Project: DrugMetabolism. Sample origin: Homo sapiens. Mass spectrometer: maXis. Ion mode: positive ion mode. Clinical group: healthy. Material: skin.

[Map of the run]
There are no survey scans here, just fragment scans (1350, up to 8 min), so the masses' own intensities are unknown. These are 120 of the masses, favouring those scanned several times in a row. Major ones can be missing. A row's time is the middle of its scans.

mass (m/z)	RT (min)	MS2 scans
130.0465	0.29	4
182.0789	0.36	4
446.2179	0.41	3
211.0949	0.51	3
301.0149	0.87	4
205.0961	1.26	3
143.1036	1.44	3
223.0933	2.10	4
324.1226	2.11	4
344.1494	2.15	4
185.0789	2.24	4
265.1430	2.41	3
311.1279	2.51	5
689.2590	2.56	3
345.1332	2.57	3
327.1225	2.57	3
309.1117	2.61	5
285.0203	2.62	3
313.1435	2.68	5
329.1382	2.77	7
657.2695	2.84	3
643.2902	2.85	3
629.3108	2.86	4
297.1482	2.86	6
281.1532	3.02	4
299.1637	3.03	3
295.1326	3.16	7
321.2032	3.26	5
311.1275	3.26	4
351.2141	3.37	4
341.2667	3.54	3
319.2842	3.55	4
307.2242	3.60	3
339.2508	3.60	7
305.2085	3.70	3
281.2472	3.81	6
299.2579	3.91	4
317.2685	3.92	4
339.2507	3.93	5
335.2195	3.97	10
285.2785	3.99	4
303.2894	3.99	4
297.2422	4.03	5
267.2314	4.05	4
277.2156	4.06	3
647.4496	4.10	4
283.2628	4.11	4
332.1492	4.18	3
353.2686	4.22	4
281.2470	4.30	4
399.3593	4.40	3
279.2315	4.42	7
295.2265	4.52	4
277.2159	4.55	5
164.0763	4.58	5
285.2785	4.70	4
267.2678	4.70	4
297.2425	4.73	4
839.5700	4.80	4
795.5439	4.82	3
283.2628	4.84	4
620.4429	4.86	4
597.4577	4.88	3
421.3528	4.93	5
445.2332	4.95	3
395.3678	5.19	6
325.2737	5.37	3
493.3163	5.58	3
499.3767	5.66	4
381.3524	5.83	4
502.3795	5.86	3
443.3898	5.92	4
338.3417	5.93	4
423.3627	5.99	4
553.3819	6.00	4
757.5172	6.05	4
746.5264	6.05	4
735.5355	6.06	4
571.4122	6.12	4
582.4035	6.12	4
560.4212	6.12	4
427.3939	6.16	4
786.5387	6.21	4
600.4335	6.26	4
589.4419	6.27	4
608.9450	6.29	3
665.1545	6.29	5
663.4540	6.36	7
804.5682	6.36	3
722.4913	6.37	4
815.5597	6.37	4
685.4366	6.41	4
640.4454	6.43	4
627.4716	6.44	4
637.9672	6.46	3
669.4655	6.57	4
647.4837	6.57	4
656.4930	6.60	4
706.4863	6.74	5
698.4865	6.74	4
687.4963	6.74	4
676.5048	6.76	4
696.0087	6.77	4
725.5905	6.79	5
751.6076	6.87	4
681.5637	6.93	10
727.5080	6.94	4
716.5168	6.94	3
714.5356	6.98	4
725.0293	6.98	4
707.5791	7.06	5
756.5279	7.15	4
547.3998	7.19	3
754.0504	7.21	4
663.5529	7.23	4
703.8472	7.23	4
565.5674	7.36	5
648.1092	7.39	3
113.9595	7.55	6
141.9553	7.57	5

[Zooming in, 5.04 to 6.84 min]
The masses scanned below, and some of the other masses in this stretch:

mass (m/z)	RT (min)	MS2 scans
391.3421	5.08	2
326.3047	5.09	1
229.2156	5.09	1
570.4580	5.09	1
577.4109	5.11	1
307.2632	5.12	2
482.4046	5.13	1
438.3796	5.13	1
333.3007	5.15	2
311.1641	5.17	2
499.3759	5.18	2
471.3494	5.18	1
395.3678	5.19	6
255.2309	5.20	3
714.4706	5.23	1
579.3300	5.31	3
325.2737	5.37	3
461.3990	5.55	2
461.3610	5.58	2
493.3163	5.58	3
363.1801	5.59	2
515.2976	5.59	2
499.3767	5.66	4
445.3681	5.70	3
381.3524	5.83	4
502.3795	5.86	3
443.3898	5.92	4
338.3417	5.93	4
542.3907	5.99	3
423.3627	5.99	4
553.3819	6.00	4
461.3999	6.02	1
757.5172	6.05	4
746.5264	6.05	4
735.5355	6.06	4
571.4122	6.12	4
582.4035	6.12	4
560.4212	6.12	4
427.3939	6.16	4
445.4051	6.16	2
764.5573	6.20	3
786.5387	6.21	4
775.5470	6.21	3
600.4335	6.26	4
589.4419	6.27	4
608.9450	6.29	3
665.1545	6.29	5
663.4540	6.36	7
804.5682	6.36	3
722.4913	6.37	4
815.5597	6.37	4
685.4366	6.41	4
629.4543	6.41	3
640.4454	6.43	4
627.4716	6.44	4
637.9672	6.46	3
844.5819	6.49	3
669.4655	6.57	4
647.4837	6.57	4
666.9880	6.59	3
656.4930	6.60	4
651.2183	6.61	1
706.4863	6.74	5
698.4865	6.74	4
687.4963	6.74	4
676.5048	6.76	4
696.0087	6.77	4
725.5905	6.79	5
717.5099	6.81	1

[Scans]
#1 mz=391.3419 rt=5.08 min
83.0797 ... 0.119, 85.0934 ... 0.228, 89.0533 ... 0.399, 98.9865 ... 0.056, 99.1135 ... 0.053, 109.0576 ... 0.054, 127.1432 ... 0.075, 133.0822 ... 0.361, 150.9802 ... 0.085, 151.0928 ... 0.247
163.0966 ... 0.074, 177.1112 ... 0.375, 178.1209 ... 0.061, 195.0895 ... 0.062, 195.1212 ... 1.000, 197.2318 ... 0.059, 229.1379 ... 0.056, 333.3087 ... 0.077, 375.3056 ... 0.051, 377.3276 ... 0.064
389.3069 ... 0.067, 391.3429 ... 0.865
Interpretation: Likely formula C22H46O5 ([M+H]+, ion C22H47O5+).
Peak assignments: 163.0966 = C7H15O4+; 195.1212 = C8H19O5+; 375.3056 = C21H43O5+ (CH4 lost); 377.3276 = C21H45O5+ (CH2 lost); 391.3429 = C22H47O5+ (precursor)
Possible structures for C22H46O5 [M+H]+ (probability): 2-[2-[2-(2-tetradecoxyethoxy)ethoxy]ethoxy]ethanol, CCCCCCCCCCCCCCOCCOCCOCCOCCO (38%); 2-[2-[2-(2-tetradecan-6-yloxyethoxy)ethoxy]ethoxy]ethanol, CCCCCCCCC(CCCCC)OCCOCCOCCOCCO (8%); 2-[2-[2-(2-tetradecan-7-yloxyethoxy)ethoxy]ethoxy]ethanol, CCCCCCCC(CCCCCC)OCCOCCOCCOCCO (7%); 1-[2-[2-[2-(2-heptoxyethoxy)ethoxy]ethoxy]ethoxy]heptane, CCCCCCCOCCOCCOCCOCCOCCCCCCC (6%); 2-[2-[2-(2-tetradecan-4-yloxyethoxy)ethoxy]ethoxy]ethanol, CCCCCCCCCCC(CCC)OCCOCCOCCOCCO (5%); something else (36%)

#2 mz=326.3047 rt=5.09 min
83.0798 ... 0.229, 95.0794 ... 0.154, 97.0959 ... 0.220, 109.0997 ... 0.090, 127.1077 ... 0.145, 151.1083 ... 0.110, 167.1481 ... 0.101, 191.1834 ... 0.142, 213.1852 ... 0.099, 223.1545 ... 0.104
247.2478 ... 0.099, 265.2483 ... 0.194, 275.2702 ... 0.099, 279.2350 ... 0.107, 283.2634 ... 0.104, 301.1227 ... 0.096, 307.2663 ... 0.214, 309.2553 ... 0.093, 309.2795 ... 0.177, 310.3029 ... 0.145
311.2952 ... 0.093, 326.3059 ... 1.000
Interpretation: Tentative composition C20H40NO2+.

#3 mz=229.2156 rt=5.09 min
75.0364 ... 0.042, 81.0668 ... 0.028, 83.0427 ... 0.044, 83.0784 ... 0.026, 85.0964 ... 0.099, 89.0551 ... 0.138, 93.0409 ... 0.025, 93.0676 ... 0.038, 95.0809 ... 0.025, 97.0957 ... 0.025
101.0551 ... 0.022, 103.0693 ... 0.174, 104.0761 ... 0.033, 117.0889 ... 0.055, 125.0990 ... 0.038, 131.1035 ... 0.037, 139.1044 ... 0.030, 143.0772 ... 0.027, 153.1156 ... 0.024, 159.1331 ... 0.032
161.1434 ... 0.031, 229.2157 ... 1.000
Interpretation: Composition C14H29O2+; not identified further. This scan alone may not settle the call.

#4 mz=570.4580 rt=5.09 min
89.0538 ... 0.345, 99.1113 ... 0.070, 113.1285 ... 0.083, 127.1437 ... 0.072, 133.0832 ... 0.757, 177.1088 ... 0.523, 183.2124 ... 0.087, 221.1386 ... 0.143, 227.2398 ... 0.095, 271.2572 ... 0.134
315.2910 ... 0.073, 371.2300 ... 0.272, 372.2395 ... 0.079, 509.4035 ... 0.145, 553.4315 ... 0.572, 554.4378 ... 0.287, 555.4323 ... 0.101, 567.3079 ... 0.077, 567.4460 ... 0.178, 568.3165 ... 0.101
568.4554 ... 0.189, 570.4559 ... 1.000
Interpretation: Tentative composition C29H64NO9+. This scan alone may not settle the call.

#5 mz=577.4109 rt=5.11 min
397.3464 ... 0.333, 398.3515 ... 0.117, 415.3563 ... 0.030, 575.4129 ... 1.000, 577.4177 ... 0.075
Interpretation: Tentative composition C34H57O7+. This scan alone may not settle the call. Some main peaks are unassigned, so the spectrum may be mixed.

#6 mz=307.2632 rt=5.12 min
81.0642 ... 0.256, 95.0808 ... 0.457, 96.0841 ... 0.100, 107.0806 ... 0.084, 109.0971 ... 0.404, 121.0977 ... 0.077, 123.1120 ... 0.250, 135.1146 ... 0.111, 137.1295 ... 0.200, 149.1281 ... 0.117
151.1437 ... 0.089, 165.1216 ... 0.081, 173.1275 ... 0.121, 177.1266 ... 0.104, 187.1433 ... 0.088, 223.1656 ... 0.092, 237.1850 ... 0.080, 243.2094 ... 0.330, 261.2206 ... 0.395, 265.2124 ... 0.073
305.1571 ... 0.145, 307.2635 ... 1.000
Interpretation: Composition C20H35O2+; not identified further. This scan alone may not settle the call. Some main peaks are unassigned, so the spectrum may be mixed.

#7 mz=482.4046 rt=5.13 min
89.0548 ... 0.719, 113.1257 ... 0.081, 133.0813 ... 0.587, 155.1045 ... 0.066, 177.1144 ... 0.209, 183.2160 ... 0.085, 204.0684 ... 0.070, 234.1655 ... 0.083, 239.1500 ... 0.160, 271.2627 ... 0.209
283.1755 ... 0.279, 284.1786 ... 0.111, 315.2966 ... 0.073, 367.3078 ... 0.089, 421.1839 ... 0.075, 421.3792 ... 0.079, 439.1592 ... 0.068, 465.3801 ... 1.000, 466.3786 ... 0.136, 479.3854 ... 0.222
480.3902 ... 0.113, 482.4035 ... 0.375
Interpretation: Composition C25H56NO7+; not identified further. This scan alone may not settle the call.

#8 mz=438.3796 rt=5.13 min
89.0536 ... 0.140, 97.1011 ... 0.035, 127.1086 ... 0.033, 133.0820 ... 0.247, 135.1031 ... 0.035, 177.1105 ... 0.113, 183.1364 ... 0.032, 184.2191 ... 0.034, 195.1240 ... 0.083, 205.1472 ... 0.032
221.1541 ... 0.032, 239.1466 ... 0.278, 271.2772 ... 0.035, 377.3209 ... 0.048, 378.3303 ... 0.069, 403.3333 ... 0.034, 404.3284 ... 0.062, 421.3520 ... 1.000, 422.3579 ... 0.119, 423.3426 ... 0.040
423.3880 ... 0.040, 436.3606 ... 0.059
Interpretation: Likely formula C23H48O6 ([M+NH4]+, ion C23H52NO6+). This scan alone may not settle the call.
Peak assignments: 239.1466 = C10H23O6+; 377.3209 = C21H45O5+ (C2H7NO lost); 421.3520 = C23H49O6+ (NH3 lost)
Possible structures for C23H48O6 [M+NH4]+ (probability): 2-[2-[2-[2-(2-tridecoxyethoxy)ethoxy]ethoxy]ethoxy]ethanol, CCCCCCCCCCCCCOCCOCCOCCOCCOCCO (10%); CC(C)CCCCCCCCCCOCCOCCOCCOCCOCCO (3%); something else (87%)

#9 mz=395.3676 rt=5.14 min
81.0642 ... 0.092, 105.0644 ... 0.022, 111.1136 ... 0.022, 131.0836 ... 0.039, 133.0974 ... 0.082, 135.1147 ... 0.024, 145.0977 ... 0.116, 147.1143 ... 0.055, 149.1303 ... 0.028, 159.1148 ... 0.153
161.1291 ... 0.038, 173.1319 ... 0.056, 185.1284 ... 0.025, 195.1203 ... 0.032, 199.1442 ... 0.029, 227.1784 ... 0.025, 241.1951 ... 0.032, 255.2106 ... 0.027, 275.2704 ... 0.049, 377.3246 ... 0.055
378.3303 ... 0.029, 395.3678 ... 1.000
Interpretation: Tentative composition C29H47+. This scan alone may not settle the call.

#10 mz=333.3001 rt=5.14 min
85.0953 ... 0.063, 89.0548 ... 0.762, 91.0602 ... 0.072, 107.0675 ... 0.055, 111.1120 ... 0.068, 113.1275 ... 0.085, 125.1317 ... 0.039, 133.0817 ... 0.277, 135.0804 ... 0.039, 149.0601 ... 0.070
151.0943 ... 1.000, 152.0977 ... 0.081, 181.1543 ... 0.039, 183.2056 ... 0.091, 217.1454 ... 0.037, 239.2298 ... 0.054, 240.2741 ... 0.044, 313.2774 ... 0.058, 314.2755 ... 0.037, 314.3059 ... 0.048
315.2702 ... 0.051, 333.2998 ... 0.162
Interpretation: Tentative composition C19H41O4+. This scan alone may not settle the call.

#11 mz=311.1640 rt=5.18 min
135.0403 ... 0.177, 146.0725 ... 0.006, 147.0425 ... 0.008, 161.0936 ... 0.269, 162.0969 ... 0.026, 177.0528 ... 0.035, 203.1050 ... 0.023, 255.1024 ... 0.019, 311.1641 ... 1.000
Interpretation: Tentatively Avobenzone, COc1ccc(C(=O)CC(=O)c2ccc(C(C)(C)C)cc2)cc1 (C20H22O3, [M+H]+).

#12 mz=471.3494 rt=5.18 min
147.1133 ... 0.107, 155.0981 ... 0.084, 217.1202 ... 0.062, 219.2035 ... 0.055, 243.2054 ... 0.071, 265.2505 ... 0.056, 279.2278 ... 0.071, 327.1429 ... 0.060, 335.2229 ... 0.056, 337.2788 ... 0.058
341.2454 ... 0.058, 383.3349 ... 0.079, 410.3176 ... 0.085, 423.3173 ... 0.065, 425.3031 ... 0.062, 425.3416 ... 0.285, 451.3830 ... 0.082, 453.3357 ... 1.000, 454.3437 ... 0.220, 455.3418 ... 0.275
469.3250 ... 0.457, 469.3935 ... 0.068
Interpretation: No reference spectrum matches. Formula: undetermined. Precursor loses H2O to 453.3357, CH2O2 to 425.3416.

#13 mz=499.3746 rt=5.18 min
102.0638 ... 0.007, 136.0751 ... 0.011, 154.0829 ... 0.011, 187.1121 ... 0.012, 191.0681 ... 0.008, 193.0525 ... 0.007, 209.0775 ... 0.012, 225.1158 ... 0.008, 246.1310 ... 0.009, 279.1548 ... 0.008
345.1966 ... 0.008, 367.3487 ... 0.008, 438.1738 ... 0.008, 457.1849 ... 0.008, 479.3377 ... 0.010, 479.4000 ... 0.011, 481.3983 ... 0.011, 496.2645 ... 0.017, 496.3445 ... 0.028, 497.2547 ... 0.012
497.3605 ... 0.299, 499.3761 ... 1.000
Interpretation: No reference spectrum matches. Ranked ion formulas (unconfirmed): C27H51N2O6+, score 0.16.

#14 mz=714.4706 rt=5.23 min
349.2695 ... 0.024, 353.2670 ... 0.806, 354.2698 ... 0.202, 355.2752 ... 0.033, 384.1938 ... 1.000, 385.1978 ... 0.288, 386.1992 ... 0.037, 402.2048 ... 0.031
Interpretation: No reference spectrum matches. Ranked ion formulas (unconfirmed): C38H69NO9P+, score 0.18.

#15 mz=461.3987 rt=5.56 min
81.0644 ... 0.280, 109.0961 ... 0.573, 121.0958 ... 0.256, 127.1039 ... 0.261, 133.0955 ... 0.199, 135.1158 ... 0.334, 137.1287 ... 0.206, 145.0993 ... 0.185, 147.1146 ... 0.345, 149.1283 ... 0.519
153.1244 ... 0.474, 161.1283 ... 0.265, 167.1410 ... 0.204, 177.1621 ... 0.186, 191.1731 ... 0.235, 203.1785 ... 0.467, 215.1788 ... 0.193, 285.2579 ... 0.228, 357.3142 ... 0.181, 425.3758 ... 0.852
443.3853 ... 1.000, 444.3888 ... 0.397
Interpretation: Composition C30H53O3+; not identified further. Another ion of the same compound would help confirm this.

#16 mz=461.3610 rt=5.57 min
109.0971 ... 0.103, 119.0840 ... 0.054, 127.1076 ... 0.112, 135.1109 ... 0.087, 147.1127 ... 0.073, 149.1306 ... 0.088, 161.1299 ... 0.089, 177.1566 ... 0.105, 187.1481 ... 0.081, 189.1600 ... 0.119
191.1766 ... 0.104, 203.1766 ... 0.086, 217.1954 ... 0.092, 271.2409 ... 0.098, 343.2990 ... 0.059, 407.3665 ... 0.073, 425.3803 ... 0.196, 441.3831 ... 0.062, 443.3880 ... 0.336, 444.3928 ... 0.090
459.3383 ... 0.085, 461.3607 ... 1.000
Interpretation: Tentative composition C29H49O4+.

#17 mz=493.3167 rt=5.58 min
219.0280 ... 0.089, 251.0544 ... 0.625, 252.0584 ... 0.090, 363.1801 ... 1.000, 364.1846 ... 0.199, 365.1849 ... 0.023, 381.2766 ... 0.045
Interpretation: Tentatively Sinapic acid, CCCCC(CC)COC(=O)C(=Cc1cc(OC)c(O)c(OC)c1)C(=O)OCC(CC)CCCC (C28H44O7, [M+H]+).
Peak assignments: 219.0280 = C11H7O5+; 251.0544 = C12H11O6+; 363.1801 = C20H27O6+; 381.2766 = C26H37O2+
Possible structures for C28H44O7 [M+H]+ (probability): Sinapic acid, CCCCC(CC)COC(=O)C(=Cc1cc(OC)c(O)c(OC)c1)C(=O)OCC(CC)CCCC (54%); CCCCCCCCOC(=O)C(=Cc1cc(OC)c(O)c(OC)c1)C(=O)OCCCCCCCC (25%); something else (21%)

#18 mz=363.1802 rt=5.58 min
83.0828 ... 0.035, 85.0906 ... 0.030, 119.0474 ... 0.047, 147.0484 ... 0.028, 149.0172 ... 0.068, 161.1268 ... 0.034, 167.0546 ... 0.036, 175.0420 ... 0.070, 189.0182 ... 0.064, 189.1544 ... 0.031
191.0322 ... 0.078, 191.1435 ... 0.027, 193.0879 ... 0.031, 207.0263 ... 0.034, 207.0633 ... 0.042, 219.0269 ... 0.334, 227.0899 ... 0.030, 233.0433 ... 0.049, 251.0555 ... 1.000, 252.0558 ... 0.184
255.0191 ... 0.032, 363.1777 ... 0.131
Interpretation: Tentative composition C20H27O6+.
Peak assignments: 119.0474 = C8H7O+; 191.0322 = C10H7O4+; 207.0633 = C11H11O4+; 219.0269 = C11H7O5+; 233.0433 = C12H9O5+; 251.0555 = C12H11O6+; 363.1777 = C20H27O6+ (precursor)

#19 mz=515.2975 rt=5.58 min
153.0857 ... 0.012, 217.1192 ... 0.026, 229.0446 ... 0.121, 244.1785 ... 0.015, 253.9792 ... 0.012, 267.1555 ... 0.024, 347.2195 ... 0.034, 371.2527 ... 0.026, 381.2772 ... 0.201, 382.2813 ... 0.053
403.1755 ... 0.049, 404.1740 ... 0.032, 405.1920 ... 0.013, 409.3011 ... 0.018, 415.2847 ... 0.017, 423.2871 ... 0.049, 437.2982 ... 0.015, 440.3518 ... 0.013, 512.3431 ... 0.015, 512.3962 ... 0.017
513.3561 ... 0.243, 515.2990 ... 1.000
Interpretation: Appears at about the same time as scan 17, and the two masses fit one molecule, C28H44O7, as [M+H]+ there and [M+Na]+ here. That would make the ion C28H44NaO7+.
Peak assignments: 229.0446 = C11H10NaO4+; 415.2847 = C26H39O4+; 437.2982 = C27H42NaO3+ (CH2O4 lost); 515.2990 = C28H44NaO7+ (precursor)

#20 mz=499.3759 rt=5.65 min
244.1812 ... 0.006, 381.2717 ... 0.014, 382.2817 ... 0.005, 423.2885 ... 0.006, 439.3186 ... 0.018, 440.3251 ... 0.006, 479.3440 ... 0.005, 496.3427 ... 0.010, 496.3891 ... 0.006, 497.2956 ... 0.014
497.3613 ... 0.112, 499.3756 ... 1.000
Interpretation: Tentative composition C30H52NaO4+. Another ion of the same compound would help confirm this.

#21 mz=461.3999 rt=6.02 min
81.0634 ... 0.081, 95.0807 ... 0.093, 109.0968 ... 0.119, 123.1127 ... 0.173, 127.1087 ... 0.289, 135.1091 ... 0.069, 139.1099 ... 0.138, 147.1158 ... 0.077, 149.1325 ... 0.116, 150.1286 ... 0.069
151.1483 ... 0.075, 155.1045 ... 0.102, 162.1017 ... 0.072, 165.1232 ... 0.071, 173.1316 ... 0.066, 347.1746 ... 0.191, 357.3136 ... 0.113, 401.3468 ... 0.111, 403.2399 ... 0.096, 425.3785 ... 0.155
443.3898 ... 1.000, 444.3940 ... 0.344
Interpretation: Composition C30H53O3+; not identified further.
Peak assignments: 139.1099 = C9H15O+; 147.1158 = C11H15+; 149.1325 = C11H17+; 151.1483 = C11H19+; 155.1045 = C9H15O2+; 173.1316 = C13H17+; 357.3136 = C25H41O+; 425.3785 = C30H49O+ (2 H2O lost); 443.3898 = C30H51O2+ (H2O lost)

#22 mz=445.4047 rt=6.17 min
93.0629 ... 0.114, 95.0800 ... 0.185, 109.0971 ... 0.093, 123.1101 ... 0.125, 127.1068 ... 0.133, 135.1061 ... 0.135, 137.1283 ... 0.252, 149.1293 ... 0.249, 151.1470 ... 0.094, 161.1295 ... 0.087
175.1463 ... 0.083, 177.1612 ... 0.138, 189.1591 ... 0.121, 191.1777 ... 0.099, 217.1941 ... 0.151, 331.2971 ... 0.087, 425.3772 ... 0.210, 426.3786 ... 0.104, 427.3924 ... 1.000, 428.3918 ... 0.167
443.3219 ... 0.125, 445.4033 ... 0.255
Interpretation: Composition C30H53O2+; not identified further.

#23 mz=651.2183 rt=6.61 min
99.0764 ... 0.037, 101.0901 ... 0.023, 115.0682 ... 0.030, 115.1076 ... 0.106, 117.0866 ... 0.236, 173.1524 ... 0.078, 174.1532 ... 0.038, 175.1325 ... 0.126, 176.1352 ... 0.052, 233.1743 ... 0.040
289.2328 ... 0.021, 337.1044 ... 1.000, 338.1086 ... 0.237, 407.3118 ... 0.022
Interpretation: Composition C36H36NaO10+; not identified further.
Peak assignments: 173.1524 = C10H21O2+; 175.1325 = C9H19O3+

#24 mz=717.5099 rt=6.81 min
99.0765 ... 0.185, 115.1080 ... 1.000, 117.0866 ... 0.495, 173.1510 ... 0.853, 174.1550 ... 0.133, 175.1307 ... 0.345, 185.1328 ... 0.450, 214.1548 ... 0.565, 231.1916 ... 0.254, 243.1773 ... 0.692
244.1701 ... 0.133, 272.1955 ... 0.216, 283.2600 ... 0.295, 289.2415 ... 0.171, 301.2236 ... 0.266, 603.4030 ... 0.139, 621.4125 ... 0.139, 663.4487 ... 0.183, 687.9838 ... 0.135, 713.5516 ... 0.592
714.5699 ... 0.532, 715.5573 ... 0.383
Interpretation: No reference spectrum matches. Formula: undetermined.

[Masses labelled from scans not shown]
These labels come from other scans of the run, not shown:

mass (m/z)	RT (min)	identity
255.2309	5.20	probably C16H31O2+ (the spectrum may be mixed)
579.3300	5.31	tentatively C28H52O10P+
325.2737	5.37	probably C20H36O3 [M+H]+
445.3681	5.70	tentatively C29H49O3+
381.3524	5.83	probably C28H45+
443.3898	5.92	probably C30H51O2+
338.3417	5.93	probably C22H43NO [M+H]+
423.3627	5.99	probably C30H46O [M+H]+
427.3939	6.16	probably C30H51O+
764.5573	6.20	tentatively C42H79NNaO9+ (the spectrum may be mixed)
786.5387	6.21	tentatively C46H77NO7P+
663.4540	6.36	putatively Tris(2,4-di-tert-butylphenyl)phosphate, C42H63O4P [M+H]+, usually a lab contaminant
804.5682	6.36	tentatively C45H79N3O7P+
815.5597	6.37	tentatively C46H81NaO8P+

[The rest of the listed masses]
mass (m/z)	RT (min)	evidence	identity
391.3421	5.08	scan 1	probably C22H46O5 [M+H]+
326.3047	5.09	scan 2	tentatively C20H40NO2+
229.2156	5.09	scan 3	probably C14H29O2+
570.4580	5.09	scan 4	tentatively C29H64NO9+
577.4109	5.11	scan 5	tentatively C34H57O7+ (the spectrum may be mixed)
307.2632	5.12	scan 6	probably C20H35O2+ (the spectrum may be mixed)
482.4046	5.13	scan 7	probably C25H56NO7+
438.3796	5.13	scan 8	probably C23H48O6 [M+NH4]+
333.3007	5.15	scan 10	tentatively C19H41O4+
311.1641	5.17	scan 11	tentatively Avobenzone, C20H22O3 [M+H]+
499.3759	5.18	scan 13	not assigned
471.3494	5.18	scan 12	not assigned
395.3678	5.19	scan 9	tentatively C29H47+
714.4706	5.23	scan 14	not assigned
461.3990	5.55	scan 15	probably C30H53O3+
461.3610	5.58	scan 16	tentatively C29H49O4+
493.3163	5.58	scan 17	tentatively Sinapic acid, C28H44O7 [M+H]+, usually a lab contaminant
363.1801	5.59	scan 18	tentatively C20H27O6+
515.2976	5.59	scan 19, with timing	probably [M+Na]+ of the molecule that gives 493.3163 (tentatively Sinapic acid), usually a lab contaminant
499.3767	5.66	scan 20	tentatively C30H52NaO4+
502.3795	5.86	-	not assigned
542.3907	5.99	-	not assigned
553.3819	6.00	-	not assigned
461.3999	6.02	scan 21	C30H53O3+
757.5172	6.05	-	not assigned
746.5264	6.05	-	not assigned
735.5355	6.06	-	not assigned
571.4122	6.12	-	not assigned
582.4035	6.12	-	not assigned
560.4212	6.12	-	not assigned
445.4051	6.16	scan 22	probably C30H53O2+
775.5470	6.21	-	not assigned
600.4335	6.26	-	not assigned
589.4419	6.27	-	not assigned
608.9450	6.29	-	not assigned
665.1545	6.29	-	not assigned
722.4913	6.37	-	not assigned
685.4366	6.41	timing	probably [M+Na]+ of the molecule that gives 663.4540 (putatively Tris(2,4-di-tert-butylphenyl)phosphate), usually a lab contaminant
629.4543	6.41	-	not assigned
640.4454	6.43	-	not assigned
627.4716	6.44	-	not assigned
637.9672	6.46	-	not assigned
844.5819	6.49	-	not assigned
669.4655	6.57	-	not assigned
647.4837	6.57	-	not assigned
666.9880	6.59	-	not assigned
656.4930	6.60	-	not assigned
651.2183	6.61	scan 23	C36H36NaO10+
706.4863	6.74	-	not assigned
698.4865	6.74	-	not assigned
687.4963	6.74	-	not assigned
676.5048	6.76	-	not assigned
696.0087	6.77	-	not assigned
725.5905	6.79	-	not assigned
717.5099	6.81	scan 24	not assigned

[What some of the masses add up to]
- At 5.58 min, 2 masses probably come from one molecule, tentatively Sinapic acid (C28H44O7), usually a lab contaminant: 493.3163 [M+H]+ and 515.2976 [M+Na]+.
- At 6.36 min, 2 masses probably come from one molecule, putatively Tris(2,4-di-tert-butylphenyl)phosphate (C42H63O4P), usually a lab contaminant: 663.4540 [M+H]+ and 685.4366 [M+Na]+.